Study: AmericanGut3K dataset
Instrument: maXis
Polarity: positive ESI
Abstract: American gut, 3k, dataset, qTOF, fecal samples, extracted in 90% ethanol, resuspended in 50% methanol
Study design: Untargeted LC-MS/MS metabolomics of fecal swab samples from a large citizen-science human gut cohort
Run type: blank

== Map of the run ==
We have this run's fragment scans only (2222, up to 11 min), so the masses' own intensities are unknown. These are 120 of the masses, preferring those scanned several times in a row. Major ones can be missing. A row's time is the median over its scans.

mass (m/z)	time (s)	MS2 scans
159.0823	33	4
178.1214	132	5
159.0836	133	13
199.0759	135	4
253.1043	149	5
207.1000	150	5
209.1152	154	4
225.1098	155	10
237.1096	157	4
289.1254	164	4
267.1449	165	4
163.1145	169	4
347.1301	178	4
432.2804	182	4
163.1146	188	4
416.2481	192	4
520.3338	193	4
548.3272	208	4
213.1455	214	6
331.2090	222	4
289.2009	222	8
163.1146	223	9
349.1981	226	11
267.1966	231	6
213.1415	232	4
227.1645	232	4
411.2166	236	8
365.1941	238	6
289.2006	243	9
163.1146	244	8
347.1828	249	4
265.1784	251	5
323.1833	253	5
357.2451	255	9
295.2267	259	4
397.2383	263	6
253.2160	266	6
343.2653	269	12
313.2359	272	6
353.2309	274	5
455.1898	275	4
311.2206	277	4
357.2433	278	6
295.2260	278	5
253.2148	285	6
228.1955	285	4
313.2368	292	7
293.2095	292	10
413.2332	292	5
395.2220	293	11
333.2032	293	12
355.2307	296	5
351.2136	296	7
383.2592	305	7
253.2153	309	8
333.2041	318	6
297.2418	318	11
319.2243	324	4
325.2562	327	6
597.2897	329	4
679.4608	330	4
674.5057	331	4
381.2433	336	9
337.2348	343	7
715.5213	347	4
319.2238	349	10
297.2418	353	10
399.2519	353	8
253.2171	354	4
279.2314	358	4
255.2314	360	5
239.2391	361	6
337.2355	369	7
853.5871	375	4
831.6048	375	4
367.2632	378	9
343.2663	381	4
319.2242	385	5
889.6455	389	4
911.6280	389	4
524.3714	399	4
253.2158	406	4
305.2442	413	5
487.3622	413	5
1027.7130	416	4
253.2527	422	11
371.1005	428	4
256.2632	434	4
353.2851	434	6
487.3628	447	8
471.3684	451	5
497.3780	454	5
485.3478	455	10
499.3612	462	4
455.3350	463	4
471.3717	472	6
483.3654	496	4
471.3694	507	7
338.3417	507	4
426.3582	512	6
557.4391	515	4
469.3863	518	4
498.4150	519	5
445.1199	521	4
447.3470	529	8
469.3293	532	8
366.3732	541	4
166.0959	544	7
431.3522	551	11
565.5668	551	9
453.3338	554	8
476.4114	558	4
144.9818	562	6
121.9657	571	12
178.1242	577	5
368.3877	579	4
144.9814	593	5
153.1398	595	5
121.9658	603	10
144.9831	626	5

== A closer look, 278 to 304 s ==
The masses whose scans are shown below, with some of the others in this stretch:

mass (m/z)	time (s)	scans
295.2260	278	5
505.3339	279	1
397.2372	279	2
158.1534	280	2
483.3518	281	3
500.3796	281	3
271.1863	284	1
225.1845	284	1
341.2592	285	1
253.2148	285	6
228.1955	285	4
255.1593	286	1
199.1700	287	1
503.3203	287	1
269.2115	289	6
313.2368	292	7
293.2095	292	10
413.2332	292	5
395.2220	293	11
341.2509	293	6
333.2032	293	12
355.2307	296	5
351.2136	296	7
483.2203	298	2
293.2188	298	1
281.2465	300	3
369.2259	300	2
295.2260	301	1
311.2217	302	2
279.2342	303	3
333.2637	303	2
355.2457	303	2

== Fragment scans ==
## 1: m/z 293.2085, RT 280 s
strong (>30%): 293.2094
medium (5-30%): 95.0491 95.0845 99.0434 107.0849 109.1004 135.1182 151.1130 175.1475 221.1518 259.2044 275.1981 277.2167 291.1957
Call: Mass differences fit H2O to 275.1981. Small ions: 109.1004 C8H13+, 95.0845 C7H11+. No formula scored well. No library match.

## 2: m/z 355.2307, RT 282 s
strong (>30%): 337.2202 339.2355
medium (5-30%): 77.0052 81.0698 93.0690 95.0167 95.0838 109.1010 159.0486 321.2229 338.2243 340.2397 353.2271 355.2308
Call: Mass differences fit H2O to 337.2202. Small ions: 109.1010 C8H13+, 93.0690 C7H9+, 81.0698 C6H9+. Formula candidates: C20H35O3S+ 0.26. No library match.

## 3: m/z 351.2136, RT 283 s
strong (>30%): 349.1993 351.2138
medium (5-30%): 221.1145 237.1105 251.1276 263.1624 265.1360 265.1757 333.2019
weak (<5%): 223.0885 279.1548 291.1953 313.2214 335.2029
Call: Mass differences fit H2O to 333.2019. No formula scored well. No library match.

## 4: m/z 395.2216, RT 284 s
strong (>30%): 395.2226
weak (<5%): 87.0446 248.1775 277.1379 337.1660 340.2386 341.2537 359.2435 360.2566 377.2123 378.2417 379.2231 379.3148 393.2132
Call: Best ion formula, uncertain: C25H31O4+.

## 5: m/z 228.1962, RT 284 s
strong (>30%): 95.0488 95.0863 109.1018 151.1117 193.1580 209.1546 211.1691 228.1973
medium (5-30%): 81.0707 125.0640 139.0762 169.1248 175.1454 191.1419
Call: Composition C13H26NO2+; not identified further.

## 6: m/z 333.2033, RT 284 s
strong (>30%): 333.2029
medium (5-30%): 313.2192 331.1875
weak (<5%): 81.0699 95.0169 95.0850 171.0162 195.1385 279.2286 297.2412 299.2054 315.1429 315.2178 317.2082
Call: Best ion formula, uncertain: C18H30NaO4+.

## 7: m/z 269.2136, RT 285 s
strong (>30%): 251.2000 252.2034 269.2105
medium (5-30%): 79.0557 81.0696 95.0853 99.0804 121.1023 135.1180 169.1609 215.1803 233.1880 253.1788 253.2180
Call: No formula scored well. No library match.

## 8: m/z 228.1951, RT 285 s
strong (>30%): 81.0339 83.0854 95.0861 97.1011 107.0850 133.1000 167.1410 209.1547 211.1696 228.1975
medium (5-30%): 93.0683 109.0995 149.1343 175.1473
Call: Best ion formula, uncertain: C13H26NO2+.

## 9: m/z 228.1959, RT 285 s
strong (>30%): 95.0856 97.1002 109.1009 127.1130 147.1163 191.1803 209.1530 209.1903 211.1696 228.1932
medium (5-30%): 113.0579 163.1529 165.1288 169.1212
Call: Composition C13H26NO2+; not identified further.

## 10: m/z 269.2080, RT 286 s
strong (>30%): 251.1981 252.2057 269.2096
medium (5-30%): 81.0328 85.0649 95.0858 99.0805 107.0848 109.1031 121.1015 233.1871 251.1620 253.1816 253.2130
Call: Mass differences fit H2O to 251.1981, 2 H2O to 233.1871. Formula candidates: C14H30NaO3+ 0.22. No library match.

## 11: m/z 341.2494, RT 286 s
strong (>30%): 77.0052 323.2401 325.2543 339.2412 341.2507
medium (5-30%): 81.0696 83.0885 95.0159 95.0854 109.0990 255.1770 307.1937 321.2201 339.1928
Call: Best ion formula, uncertain: C20H37O2S+. This scan alone may not settle the call.

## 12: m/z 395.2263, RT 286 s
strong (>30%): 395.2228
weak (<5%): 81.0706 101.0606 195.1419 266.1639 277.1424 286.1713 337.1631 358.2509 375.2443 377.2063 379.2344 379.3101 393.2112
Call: Small ions: 81.0706 C6H9+. No formula scored well. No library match.

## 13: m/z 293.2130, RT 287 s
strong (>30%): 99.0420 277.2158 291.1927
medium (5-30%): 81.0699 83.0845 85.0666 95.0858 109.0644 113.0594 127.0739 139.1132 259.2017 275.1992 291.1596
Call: Small ions: 95.0858 C7H11+, 83.0845 C6H11+, 81.0699 C6H9+. No formula scored well. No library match.

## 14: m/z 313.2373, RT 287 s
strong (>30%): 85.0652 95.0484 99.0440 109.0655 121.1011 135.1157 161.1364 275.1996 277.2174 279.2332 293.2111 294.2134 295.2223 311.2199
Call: Composition C18H33O4+; not identified further. This scan alone may not settle the call.

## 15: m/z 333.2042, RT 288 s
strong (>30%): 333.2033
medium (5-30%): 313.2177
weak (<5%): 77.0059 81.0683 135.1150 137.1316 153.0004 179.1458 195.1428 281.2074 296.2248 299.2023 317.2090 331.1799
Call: Best ion formula, uncertain: C20H29O4+. This scan alone may not settle the call.

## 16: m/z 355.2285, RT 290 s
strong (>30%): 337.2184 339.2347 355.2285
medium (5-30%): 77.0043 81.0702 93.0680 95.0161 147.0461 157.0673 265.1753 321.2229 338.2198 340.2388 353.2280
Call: Best ion formula, uncertain: C23H31O3+. This scan alone may not settle the call.

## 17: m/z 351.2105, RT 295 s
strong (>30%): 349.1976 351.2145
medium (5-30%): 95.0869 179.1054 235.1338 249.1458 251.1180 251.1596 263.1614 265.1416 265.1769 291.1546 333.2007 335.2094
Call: Mass differences fit H2O to 333.2007. No formula scored well. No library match.

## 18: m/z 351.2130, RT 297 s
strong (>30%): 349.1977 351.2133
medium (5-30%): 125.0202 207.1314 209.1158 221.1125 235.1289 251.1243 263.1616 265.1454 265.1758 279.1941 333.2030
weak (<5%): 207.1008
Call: Mass differences fit H2O to 333.2030. Formula candidates: C15H31N2O7+ 0.34. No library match.

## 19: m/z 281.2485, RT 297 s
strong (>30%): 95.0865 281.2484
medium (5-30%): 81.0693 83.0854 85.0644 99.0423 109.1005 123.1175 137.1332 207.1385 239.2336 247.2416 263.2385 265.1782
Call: Composition C18H33O2+; not identified further. This scan alone may not settle the call.

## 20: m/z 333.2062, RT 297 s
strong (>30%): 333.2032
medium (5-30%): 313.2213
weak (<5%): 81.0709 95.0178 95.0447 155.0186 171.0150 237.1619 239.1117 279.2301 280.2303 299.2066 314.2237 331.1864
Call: Best ion formula, uncertain: C20H29O4+.

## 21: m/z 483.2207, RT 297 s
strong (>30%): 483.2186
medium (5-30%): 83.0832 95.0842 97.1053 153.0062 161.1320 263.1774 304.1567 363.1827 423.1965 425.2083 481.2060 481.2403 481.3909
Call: Small ions: 161.1320 C12H17+. No formula scored well. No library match.

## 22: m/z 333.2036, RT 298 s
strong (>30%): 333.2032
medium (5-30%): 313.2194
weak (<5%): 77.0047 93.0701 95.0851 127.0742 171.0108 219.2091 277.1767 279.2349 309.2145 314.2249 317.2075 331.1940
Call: Small ions: 95.0851 C7H11+, 93.0701 C7H9+. No formula scored well. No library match.

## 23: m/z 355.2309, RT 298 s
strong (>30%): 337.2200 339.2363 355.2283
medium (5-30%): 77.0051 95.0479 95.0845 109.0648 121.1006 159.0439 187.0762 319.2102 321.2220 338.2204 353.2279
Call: Mass differences fit H2O to 337.2200, 2 H2O to 319.2102. Formula candidates: C16H35O8+ 0.73; C20H35O3S+ 0.25. If right, neutral C16H34O8, [M+H]+. Assuming C16H35O8+: peaks explained: 337.2200 C16H33O7+, 319.2102 C16H31O6+, 121.1006 C9H13+, 109.0648 C7H9O+, 95.0845 C7H11+, 95.0479 C6H7O+. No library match.

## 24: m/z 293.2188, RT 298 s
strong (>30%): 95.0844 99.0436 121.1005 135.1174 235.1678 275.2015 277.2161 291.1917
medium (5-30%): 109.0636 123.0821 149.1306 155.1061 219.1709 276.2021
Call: No formula scored well. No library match.

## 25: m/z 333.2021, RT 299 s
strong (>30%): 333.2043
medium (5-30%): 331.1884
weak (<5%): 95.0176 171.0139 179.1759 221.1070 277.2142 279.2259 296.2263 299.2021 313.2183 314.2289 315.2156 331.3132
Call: Best ion formula, uncertain: C18H30NaO4+. Another ion of the same compound would help confirm this.

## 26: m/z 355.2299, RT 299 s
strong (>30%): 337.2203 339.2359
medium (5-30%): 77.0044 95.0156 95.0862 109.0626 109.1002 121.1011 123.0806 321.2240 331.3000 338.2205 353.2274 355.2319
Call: Mass differences fit H2O to 337.2203. Small ions: 123.0806 C8H11O+, 121.1011 C9H13+, 109.1002 C8H13+, 95.0862 C7H11+. Formula candidates: C20H35O3S+ 0.42. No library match.

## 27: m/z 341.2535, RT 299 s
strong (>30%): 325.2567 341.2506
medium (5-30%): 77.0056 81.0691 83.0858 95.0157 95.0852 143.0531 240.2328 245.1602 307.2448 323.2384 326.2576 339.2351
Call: Best ion formula, uncertain: C20H37O2S+.

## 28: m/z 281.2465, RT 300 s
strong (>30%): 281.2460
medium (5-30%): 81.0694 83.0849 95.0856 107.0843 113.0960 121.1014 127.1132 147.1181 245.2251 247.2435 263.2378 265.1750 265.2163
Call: Composition C18H33O2+; not identified further.

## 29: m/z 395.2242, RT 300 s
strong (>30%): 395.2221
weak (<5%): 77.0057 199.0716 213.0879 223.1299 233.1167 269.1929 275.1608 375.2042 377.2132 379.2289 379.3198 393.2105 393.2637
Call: Mass differences fit H2O to 377.2132. No formula scored well. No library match.

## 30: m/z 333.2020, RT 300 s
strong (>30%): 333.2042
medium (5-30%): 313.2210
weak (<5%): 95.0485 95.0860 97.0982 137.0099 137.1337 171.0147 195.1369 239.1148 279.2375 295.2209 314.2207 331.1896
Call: Best ion formula, uncertain: C18H30NaO4+. Another ion of the same compound would help confirm this.

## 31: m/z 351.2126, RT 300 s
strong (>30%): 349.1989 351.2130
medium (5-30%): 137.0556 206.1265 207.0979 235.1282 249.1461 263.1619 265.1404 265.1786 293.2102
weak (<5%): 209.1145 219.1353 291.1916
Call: Mass differences fit C2H4O2 to 291.1916. No formula scored well. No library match.

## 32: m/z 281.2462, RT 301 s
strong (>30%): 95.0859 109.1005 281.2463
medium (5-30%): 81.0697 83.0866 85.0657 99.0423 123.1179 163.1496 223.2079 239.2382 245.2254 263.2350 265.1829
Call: Best ion formula, uncertain: C18H33O2+.

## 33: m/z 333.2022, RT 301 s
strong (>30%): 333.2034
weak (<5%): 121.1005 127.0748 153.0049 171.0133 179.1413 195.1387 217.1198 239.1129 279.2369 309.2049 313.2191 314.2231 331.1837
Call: Best ion formula, uncertain: C18H30NaO4+. Another ion of the same compound would help confirm this.

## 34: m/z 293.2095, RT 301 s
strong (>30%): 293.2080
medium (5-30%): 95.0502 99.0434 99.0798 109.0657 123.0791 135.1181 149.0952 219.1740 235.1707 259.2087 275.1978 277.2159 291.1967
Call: Mass differences fit H2O to 275.1978. No formula scored well. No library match.

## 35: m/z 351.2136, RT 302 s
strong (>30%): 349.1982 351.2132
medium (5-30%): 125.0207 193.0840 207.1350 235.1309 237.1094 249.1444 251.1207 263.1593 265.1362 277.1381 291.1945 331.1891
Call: Best ion formula, uncertain: C18H32NaO5+.

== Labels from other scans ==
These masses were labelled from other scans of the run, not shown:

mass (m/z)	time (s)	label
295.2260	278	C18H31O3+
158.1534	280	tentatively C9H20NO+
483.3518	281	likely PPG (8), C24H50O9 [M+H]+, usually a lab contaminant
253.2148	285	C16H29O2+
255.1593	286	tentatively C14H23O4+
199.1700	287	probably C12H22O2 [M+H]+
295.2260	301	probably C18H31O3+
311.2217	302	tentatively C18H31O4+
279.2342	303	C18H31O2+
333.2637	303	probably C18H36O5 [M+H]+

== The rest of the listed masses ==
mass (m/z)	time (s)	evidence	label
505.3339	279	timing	probably [M+Na]+ of the molecule that gives 483.3518 (likely PPG (8)), usually a lab contaminant
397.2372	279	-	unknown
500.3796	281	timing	probably [M+NH4]+ of the molecule that gives 483.3518 (likely PPG (8)), usually a lab contaminant
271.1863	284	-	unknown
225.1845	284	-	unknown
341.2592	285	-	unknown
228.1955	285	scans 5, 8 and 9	probably C13H26NO2+
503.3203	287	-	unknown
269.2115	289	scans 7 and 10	unknown
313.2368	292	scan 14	probably C18H33O4+
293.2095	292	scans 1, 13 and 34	unknown
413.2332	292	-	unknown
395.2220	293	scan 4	tentatively C25H31O4+
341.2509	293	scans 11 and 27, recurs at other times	tentatively C20H37O2S+ (perhaps background, or a peak's tail)
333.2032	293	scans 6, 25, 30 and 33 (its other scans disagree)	tentatively C18H30NaO4+
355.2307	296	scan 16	tentatively C23H31O3+
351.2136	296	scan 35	tentatively C18H32NaO5+
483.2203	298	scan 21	unknown
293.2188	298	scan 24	unknown
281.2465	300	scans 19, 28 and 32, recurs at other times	probably C18H33O2+ (perhaps background, or a peak's tail)
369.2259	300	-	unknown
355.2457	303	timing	probably [M+Na]+ of the molecule that gives 333.2637 (C18H36O5)

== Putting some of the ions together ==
- At 281 s, 3 masses probably come from one molecule, likely PPG (8) (C24H50O9), usually a lab contaminant: 483.3518 [M+H]+, 505.3339 [M+Na]+ and 500.3796 [M+NH4]+.
- At 303 s, 2 masses probably come from one molecule, C18H36O5: 333.2637 [M+H]+ and 355.2457 [M+Na]+.